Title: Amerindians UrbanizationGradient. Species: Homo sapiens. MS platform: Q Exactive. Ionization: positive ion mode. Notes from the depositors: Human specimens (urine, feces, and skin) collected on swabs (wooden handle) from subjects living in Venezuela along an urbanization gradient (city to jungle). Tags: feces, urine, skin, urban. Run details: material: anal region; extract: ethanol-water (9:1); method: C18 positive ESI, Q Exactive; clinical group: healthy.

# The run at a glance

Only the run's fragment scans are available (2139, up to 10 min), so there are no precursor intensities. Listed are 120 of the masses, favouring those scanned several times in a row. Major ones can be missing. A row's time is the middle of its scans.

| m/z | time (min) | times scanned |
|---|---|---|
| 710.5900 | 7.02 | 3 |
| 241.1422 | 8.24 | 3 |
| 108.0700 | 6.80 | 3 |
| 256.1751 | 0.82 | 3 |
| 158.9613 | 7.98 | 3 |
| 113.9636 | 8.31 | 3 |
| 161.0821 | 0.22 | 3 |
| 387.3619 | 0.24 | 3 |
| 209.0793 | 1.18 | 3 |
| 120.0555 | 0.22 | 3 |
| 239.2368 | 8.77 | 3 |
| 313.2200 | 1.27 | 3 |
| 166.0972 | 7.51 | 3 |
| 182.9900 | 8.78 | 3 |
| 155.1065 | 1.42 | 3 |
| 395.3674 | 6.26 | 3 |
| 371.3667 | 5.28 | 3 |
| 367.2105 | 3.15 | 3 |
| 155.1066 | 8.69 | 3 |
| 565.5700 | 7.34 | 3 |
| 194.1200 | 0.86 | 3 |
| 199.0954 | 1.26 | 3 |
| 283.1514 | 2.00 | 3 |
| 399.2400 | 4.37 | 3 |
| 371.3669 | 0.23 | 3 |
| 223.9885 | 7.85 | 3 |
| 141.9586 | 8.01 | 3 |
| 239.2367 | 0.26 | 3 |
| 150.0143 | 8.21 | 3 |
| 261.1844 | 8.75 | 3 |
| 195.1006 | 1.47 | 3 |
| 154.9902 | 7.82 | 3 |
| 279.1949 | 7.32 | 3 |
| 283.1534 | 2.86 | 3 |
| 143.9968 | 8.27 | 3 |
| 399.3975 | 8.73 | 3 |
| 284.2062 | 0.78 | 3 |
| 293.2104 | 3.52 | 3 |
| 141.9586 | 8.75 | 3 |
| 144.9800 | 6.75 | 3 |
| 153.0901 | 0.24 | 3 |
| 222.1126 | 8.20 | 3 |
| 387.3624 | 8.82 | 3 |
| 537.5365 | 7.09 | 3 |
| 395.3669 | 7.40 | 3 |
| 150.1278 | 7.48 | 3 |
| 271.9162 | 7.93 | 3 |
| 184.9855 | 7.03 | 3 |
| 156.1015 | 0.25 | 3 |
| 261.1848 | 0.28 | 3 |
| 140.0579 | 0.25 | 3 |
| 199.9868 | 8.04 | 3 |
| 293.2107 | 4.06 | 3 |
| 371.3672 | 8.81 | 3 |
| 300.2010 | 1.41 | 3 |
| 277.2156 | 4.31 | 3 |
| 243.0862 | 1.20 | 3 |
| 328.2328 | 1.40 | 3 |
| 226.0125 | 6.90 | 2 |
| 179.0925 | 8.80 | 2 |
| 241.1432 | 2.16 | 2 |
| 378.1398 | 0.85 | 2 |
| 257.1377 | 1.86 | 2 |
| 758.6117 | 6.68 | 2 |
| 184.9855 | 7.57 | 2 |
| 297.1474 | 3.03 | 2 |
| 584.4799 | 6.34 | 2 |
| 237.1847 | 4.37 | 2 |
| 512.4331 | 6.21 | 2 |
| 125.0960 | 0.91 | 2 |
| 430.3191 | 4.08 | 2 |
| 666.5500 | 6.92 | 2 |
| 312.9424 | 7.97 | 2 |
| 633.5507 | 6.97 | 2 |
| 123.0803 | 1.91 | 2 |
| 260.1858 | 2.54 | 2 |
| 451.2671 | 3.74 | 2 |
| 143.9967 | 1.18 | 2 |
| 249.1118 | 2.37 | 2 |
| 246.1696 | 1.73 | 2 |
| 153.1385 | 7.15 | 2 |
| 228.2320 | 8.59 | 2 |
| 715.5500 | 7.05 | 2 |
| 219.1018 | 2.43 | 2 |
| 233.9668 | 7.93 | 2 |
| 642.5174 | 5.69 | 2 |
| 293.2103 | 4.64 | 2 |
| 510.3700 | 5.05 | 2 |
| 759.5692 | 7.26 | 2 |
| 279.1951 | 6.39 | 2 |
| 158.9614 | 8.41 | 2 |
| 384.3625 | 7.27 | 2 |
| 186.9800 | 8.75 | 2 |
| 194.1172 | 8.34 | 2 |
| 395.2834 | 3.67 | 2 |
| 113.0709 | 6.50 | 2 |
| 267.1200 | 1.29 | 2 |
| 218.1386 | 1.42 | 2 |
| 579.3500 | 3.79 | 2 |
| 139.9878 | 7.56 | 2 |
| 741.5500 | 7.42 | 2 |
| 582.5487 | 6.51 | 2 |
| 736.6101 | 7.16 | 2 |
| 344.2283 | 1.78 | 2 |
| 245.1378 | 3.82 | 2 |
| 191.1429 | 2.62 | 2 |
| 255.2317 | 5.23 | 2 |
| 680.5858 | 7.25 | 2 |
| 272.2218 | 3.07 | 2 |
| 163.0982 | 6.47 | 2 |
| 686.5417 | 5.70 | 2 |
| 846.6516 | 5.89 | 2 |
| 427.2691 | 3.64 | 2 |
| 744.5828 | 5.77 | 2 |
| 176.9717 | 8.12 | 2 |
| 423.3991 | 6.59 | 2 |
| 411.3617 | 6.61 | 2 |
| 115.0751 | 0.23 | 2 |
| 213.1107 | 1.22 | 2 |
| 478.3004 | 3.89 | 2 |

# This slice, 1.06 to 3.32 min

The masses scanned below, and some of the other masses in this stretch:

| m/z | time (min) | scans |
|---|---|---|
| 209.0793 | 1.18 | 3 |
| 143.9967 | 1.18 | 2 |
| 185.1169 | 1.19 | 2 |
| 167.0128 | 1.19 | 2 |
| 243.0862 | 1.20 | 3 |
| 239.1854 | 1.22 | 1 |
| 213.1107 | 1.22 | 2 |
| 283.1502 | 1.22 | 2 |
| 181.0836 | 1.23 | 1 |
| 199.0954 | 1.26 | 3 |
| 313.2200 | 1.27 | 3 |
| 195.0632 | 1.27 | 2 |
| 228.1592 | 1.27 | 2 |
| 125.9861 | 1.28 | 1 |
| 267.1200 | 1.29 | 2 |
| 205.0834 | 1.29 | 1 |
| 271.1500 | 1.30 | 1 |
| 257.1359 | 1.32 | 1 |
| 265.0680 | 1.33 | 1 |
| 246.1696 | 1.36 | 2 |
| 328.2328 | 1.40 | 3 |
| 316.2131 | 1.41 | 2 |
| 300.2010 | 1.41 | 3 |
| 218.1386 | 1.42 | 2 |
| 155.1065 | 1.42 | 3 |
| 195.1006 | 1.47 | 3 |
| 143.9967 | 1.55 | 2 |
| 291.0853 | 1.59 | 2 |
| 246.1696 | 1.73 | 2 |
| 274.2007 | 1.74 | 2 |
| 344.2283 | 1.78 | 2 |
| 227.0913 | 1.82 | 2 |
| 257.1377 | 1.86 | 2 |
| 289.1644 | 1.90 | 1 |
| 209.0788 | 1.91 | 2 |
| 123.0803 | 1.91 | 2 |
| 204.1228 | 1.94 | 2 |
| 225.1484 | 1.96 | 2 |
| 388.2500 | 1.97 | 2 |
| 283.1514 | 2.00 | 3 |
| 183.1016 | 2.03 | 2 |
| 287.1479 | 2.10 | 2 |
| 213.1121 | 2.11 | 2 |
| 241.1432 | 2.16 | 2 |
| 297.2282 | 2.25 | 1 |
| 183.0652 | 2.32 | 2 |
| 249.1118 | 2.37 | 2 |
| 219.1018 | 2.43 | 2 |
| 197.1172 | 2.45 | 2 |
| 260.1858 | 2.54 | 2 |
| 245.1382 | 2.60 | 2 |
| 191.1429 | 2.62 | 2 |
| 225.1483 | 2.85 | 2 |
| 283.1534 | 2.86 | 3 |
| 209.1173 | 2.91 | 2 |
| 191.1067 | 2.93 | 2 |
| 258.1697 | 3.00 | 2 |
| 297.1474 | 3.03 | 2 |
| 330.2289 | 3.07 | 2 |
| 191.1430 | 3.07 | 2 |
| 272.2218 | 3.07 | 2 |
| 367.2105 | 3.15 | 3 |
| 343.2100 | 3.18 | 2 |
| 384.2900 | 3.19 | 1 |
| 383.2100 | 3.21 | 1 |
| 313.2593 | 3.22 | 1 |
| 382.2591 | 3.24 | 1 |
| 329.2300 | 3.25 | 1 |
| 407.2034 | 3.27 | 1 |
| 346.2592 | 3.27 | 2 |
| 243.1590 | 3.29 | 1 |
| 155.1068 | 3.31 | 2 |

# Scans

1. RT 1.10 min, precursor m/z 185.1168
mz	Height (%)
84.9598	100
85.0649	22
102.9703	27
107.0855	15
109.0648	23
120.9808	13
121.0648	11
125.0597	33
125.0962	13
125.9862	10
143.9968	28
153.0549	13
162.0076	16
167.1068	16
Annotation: Likely formula C10H16O3 ([M+H]+, ion C10H17O3+). Much of the strong signal is not assigned to this ion.

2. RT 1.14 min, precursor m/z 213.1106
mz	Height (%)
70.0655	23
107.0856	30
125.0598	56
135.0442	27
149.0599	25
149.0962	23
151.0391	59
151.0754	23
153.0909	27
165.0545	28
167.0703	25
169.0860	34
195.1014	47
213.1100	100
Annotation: Neutral losses: H2O to 195.1014. Fragments with one fitting formula: 149.0962 C10H13O+, 125.0598 C7H9O2+, 107.0856 C8H11+, 70.0655 C4H8N+. Often a marker: 70.0655 (proline immonium); isomers are possible.

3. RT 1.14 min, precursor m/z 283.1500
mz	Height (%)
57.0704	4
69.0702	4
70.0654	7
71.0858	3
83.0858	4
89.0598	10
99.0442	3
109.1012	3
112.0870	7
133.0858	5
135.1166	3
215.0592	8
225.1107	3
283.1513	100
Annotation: Fragments with one fitting formula: 112.0870 C5H10N3+, 109.1012 C8H13+, 99.0442 C5H7O2+, 89.0598 C4H9O2+, 83.0858 C6H11+, 71.0858 C5H11+, 70.0654 C4H8N+, 69.0702 C5H9+, 57.0704 C4H9+. Often a marker: 89.0598 (polyethylene glycol unit), 70.0654 (proline immonium); isomers are possible.

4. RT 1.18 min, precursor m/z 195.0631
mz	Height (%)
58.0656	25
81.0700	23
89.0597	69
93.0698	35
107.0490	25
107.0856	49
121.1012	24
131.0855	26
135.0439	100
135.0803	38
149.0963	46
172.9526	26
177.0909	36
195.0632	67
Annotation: Fragments with one fitting formula: 93.0698 C7H9+, 89.0597 C4H9O2+, 81.0700 C6H9+, 58.0656 C3H8N+. Often a marker: 89.0597 (polyethylene glycol unit); isomers are possible.

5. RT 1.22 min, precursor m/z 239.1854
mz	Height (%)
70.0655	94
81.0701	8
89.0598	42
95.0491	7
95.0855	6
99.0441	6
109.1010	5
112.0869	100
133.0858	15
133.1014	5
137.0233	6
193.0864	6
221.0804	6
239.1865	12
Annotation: Fragments with one fitting formula: 112.0869 C5H10N3+, 70.0655 C4H8N+. Often a marker: 70.0655 (proline immonium); isomers are possible.

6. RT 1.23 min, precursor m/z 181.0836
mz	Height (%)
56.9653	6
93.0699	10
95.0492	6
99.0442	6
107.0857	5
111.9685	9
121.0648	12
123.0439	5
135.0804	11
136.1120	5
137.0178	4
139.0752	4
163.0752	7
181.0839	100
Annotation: Tentative composition C8H14NaO3+. This spectrum alone may not be enough to confirm it.

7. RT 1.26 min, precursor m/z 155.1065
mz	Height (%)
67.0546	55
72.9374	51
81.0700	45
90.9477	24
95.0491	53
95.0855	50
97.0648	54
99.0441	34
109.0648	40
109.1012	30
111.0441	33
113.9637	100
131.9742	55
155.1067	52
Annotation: Likely formula C9H14O2 ([M+H]+, ion C9H15O2+).
Fragment ions:
67.0546 C5H7+ (loss of C4H8O2)
81.0700 C6H9+ (loss of C3H6O2)
95.0491 C6H7O+ (loss of C3H8O)
95.0855 C7H11+ (loss of C2H4O2)
97.0648 C6H9O+ (loss of C3H6O)
99.0441 C5H7O2+ (loss of C4H8)
109.0648 C7H9O+ (loss of C2H6O)
109.1012 C8H13+ (loss of CH2O2)
111.0441 C6H7O2+ (loss of C3H8)
155.1067 C9H15O2+ (precursor)

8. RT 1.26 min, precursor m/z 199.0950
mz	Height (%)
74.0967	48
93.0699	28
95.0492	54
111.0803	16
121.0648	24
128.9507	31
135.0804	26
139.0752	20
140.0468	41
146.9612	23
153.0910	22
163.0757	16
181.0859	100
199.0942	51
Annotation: Neutral losses: CH2O2 to 153.0910, C2H4O2 to 139.0752, CH2O2 + H2O to 135.0804. Fragments with one fitting formula: 121.0648 C8H9O+, 95.0492 C6H7O+, 93.0699 C7H9+.

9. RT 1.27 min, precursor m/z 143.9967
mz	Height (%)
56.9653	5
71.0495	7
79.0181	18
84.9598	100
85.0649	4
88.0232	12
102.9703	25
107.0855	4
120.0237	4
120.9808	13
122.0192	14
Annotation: Fragments with one fitting formula: 79.0181 C5H3O+.

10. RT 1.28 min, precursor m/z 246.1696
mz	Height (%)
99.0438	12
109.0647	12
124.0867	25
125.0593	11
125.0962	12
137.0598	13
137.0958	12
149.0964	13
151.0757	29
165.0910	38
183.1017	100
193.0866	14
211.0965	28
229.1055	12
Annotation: Tentative composition C12H24NO4+.
Fragment ions:
99.0438 C5H7O2+ (loss of C7H17NO2)
109.0647 C7H9O+
125.0593 C7H9O2+
137.0958 C9H13O+
149.0964 C10H13O+
151.0757 C9H11O2+
165.0910 C10H13O2+
183.1017 C10H15O3+

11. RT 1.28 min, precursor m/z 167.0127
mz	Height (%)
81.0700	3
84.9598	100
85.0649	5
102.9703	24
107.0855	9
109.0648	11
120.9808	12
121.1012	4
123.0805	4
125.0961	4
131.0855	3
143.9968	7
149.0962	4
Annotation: Reads as inorganic or metal-containing ion.

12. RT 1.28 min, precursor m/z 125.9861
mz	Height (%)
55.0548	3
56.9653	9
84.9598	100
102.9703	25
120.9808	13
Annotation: Reads as calcium adduct ion (CaC3H4NO2+).

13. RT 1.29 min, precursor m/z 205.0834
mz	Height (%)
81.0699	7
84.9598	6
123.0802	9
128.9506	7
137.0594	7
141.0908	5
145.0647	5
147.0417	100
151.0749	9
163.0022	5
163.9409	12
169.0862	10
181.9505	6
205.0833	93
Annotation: Tentative composition C10H14NaO3+.
Fragment ions:
81.0699 C6H9+ (loss of C4H5NaO3)
123.0802 C8H11O+ (loss of C2H3NaO2)
137.0594 C8H9O2+ (loss of C2H5NaO)
141.0908 C8H13O2+ (loss of C2HNaO)
145.0647 C10H9O+
147.0417 C7H8NaO2+ (loss of C3H6O)
151.0749 C9H11O2+ (loss of CH3NaO)
169.0862 C9H13O3+ (loss of CHNa)
205.0833 C10H14NaO3+ (precursor)

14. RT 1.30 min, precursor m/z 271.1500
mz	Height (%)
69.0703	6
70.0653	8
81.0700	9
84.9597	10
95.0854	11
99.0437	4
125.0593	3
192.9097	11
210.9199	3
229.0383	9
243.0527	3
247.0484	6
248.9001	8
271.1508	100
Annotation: Fragments with one fitting formula: 95.0854 C7H11+, 81.0700 C6H9+, 70.0653 C4H8N+, 69.0703 C5H9+. Often a marker: 70.0653 (proline immonium); isomers are possible.

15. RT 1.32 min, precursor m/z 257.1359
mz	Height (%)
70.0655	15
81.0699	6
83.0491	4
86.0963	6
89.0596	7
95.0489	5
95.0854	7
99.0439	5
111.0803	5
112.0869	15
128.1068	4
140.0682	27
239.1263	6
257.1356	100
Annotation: Neutral losses: H2O to 239.1263. Fragments with one fitting formula: 112.0869 C5H10N3+, 95.0854 C7H11+, 89.0596 C4H9O2+, 86.0963 C5H12N+, 81.0699 C6H9+, 70.0655 C4H8N+. Often a marker: 89.0596 (polyethylene glycol unit), 86.0963 (leucine or isoleucine immonium), 70.0655 (proline immonium); isomers are possible.

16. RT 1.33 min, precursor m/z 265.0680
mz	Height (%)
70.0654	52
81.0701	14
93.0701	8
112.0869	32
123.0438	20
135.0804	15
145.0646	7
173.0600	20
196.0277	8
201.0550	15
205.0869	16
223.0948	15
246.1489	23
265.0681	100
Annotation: Fragments with one fitting formula: 112.0869 C5H10N3+, 93.0701 C7H9+, 81.0701 C6H9+, 70.0654 C4H8N+. Often a marker: 70.0654 (proline immonium); isomers are possible.

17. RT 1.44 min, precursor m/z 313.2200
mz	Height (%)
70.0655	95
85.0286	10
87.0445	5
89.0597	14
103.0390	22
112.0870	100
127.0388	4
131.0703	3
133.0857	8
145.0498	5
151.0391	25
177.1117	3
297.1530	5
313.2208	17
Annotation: Fragments with one fitting formula: 112.0870 C5H10N3+, 103.0390 C4H7O3+, 89.0597 C4H9O2+, 87.0445 C4H7O2+, 85.0286 C4H5O2+, 70.0655 C4H8N+. Often a marker: 70.0655 (proline immonium); isomers are possible.

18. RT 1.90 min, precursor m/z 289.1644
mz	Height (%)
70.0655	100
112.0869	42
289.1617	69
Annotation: Fragments with one fitting formula: 112.0869 C5H10N3+, 70.0655 C4H8N+. Often a marker: 70.0655 (proline immonium); isomers are possible. Tentative formulas, best first: C15H21N4O2+ 0.18.

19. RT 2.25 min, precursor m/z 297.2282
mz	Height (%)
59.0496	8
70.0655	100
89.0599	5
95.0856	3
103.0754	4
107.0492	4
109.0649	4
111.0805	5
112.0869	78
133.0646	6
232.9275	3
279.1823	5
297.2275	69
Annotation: Fragments with one fitting formula: 112.0869 C5H10N3+, 70.0655 C4H8N+, 59.0496 C3H7O+. Often a marker: 70.0655 (proline immonium); isomers are possible. Tentative formulas, best first: C15H29N4O2+ 0.30.

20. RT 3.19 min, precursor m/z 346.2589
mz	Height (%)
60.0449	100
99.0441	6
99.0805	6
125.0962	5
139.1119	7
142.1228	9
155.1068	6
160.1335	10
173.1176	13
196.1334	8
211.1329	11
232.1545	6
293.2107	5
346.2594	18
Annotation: Tentative composition C18H36NO5+. This scan alone may not settle the call.
Fragment ions:
99.0441 C5H7O2+
99.0805 C6H11O+
139.1119 C9H15O+
155.1068 C9H15O2+ (loss of C9H21NO3)
160.1335 C8H18NO2+ (loss of C10H18O3)
173.1176 C9H17O3+ (loss of C9H19NO2)
232.1545 C11H22NO4+ (loss of C7H14O)
293.2107 C18H29O3+ (loss of 2 H2O + NH3)
346.2594 C18H36NO5+ (precursor)

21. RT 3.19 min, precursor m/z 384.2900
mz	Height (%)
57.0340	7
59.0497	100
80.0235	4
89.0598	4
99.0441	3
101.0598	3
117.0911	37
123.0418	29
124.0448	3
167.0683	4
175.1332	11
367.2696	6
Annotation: Fragments with one fitting formula: 117.0911 C6H13O2+, 59.0497 C3H7O+, 57.0340 C3H5O+. Tentative formulas, best first: C25H38NO2+ 0.43.

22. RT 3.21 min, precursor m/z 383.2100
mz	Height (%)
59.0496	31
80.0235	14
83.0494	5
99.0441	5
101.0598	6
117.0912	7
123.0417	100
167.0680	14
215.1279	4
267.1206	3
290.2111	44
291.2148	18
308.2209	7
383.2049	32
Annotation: Fragments with one fitting formula: 117.0912 C6H13O2+, 101.0598 C5H9O2+, 59.0496 C3H7O+.

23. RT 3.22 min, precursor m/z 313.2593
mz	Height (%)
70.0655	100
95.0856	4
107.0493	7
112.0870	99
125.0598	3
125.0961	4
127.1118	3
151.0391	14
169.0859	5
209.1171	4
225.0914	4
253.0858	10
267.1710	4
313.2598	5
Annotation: Fragments with one fitting formula: 112.0870 C5H10N3+, 107.0493 C7H7O+, 70.0655 C4H8N+. Often a marker: 70.0655 (proline immonium); isomers are possible. Tentative formulas, best first: C16H33N4O2+ 0.13.

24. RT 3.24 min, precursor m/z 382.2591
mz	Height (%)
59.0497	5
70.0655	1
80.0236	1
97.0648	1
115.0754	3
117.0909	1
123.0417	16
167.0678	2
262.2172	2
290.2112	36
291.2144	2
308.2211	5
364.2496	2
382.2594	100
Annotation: Likely formula C21H35NO5 ([M+H]+, ion C21H36NO5+).
Fragment ions:
59.0497 C3H7O+
115.0754 C6H11O2+
262.2172 C17H28NO+ (loss of C4H8O4)
290.2112 C18H28NO2+ (loss of C3H8O3)
308.2211 C18H30NO3+ (loss of C3H6O2)
364.2496 C21H34NO4+ (loss of H2O)
382.2594 C21H36NO5+ (precursor)

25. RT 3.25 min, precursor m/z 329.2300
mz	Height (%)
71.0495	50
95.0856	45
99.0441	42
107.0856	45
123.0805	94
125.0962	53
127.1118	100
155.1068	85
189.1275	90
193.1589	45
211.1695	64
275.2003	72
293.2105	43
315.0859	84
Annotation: Likely formula C18H32O5 ([M+H]+, ion C18H33O5+).
Fragment ions:
71.0495 C4H7O+
95.0856 C7H11+
99.0441 C5H7O2+
107.0856 C8H11+
123.0805 C8H11O+
127.1118 C8H15O+
155.1068 C9H15O2+ (loss of C9H18O3)
193.1589 C13H21O+ (loss of C5H12O4)
211.1695 C13H23O2+ (loss of C5H10O3)
275.2003 C18H27O2+ (loss of 3 H2O)
293.2105 C18H29O3+ (loss of 2 H2O)

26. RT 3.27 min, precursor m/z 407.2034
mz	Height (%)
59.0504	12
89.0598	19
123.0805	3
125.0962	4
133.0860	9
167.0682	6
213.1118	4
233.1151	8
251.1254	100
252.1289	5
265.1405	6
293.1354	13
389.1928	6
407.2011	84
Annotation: Fragments with one fitting formula: 89.0598 C4H9O2+. Often a marker: 89.0598 (polyethylene glycol unit); isomers are possible. Tentative formulas, best first: C20H32NaO7+ 0.48.

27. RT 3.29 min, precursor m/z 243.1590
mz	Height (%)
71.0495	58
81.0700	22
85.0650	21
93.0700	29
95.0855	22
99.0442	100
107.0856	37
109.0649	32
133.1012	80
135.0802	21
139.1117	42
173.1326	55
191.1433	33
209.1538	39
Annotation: Likely formula C13H22O4 ([M+H]+, ion C13H23O4+).
Fragment ions:
71.0495 C4H7O+ (loss of C9H16O3)
81.0700 C6H9+ (loss of C7H14O4)
85.0650 C5H9O+ (loss of C8H14O3)
93.0700 C7H9+ (loss of C6H14O4)
95.0855 C7H11+ (loss of C6H12O4)
99.0442 C5H7O2+ (loss of C8H16O2)
107.0856 C8H11+ (loss of C5H12O4)
109.0649 C7H9O+ (loss of C6H14O3)
139.1117 C9H15O+ (loss of C4H8O3)

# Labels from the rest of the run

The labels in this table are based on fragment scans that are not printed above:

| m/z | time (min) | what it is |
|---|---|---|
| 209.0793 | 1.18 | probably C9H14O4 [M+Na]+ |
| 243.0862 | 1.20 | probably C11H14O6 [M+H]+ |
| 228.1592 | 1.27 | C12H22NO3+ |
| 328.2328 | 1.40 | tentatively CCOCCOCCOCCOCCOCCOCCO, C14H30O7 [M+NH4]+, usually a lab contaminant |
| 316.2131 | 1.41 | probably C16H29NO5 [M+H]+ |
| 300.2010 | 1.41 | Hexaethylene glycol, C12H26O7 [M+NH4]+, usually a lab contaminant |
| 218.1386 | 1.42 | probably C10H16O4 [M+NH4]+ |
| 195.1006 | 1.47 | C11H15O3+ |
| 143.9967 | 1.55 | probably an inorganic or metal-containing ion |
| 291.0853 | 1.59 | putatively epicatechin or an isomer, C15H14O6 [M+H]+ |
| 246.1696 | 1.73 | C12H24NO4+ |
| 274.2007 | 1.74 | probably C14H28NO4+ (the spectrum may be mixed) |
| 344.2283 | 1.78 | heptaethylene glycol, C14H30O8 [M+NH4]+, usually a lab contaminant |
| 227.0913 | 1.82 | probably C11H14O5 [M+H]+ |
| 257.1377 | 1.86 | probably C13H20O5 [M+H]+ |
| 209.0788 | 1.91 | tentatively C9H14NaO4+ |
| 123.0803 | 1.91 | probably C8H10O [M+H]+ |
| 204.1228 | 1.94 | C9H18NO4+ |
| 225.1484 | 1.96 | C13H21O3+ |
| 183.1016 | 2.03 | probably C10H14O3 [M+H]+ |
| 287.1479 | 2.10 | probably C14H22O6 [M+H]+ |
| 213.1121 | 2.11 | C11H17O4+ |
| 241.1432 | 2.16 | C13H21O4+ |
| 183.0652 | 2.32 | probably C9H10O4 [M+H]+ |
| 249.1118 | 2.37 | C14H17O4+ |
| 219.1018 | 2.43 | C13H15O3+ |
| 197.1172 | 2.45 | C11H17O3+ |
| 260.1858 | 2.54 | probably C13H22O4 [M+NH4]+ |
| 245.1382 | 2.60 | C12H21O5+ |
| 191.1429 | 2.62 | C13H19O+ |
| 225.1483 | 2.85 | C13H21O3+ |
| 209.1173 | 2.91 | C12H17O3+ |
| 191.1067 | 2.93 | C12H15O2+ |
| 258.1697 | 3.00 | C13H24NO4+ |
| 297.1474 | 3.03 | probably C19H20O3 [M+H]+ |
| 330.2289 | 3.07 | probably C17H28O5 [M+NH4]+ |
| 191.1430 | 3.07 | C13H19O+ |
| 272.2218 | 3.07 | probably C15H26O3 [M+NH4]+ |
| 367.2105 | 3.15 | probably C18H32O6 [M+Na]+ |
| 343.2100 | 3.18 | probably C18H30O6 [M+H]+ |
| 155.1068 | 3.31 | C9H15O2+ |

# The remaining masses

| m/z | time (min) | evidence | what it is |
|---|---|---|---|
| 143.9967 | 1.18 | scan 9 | no label |
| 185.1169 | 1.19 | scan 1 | probably C10H16O3 [M+H]+ (the spectrum may be mixed) |
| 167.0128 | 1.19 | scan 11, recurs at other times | probably an inorganic or metal-containing ion (perhaps background, or a peak's tail) |
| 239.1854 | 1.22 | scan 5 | no label |
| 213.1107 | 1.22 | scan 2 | no label |
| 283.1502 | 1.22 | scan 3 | no label |
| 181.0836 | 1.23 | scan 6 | tentatively C8H14NaO3+ |
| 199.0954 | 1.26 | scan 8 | no label |
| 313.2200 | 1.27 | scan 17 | no label |
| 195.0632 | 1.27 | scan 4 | no label |
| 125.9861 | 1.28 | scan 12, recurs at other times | probably a calcium adduct ion (perhaps background, or a peak's tail) |
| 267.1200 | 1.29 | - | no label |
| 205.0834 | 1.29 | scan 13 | tentatively C10H14NaO3+ |
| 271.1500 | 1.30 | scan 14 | no label |
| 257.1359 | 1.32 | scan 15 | no label |
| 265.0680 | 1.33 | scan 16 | no label |
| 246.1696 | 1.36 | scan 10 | tentatively C12H24NO4+ |
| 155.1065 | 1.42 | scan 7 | probably C9H14O2 [M+H]+ |
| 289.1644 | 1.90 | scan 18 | no label |
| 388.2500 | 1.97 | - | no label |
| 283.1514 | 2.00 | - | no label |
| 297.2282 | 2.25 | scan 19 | no label |
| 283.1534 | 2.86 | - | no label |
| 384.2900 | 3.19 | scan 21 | no label |
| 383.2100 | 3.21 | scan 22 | no label |
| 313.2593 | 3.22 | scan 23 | no label |
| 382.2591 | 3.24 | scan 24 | probably C21H35NO5 [M+H]+ |
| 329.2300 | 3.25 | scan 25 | probably C18H32O5 [M+H]+ |
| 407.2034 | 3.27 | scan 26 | no label |
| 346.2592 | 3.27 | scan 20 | tentatively C18H36NO5+ |
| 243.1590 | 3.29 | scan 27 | probably C13H22O4 [M+H]+ |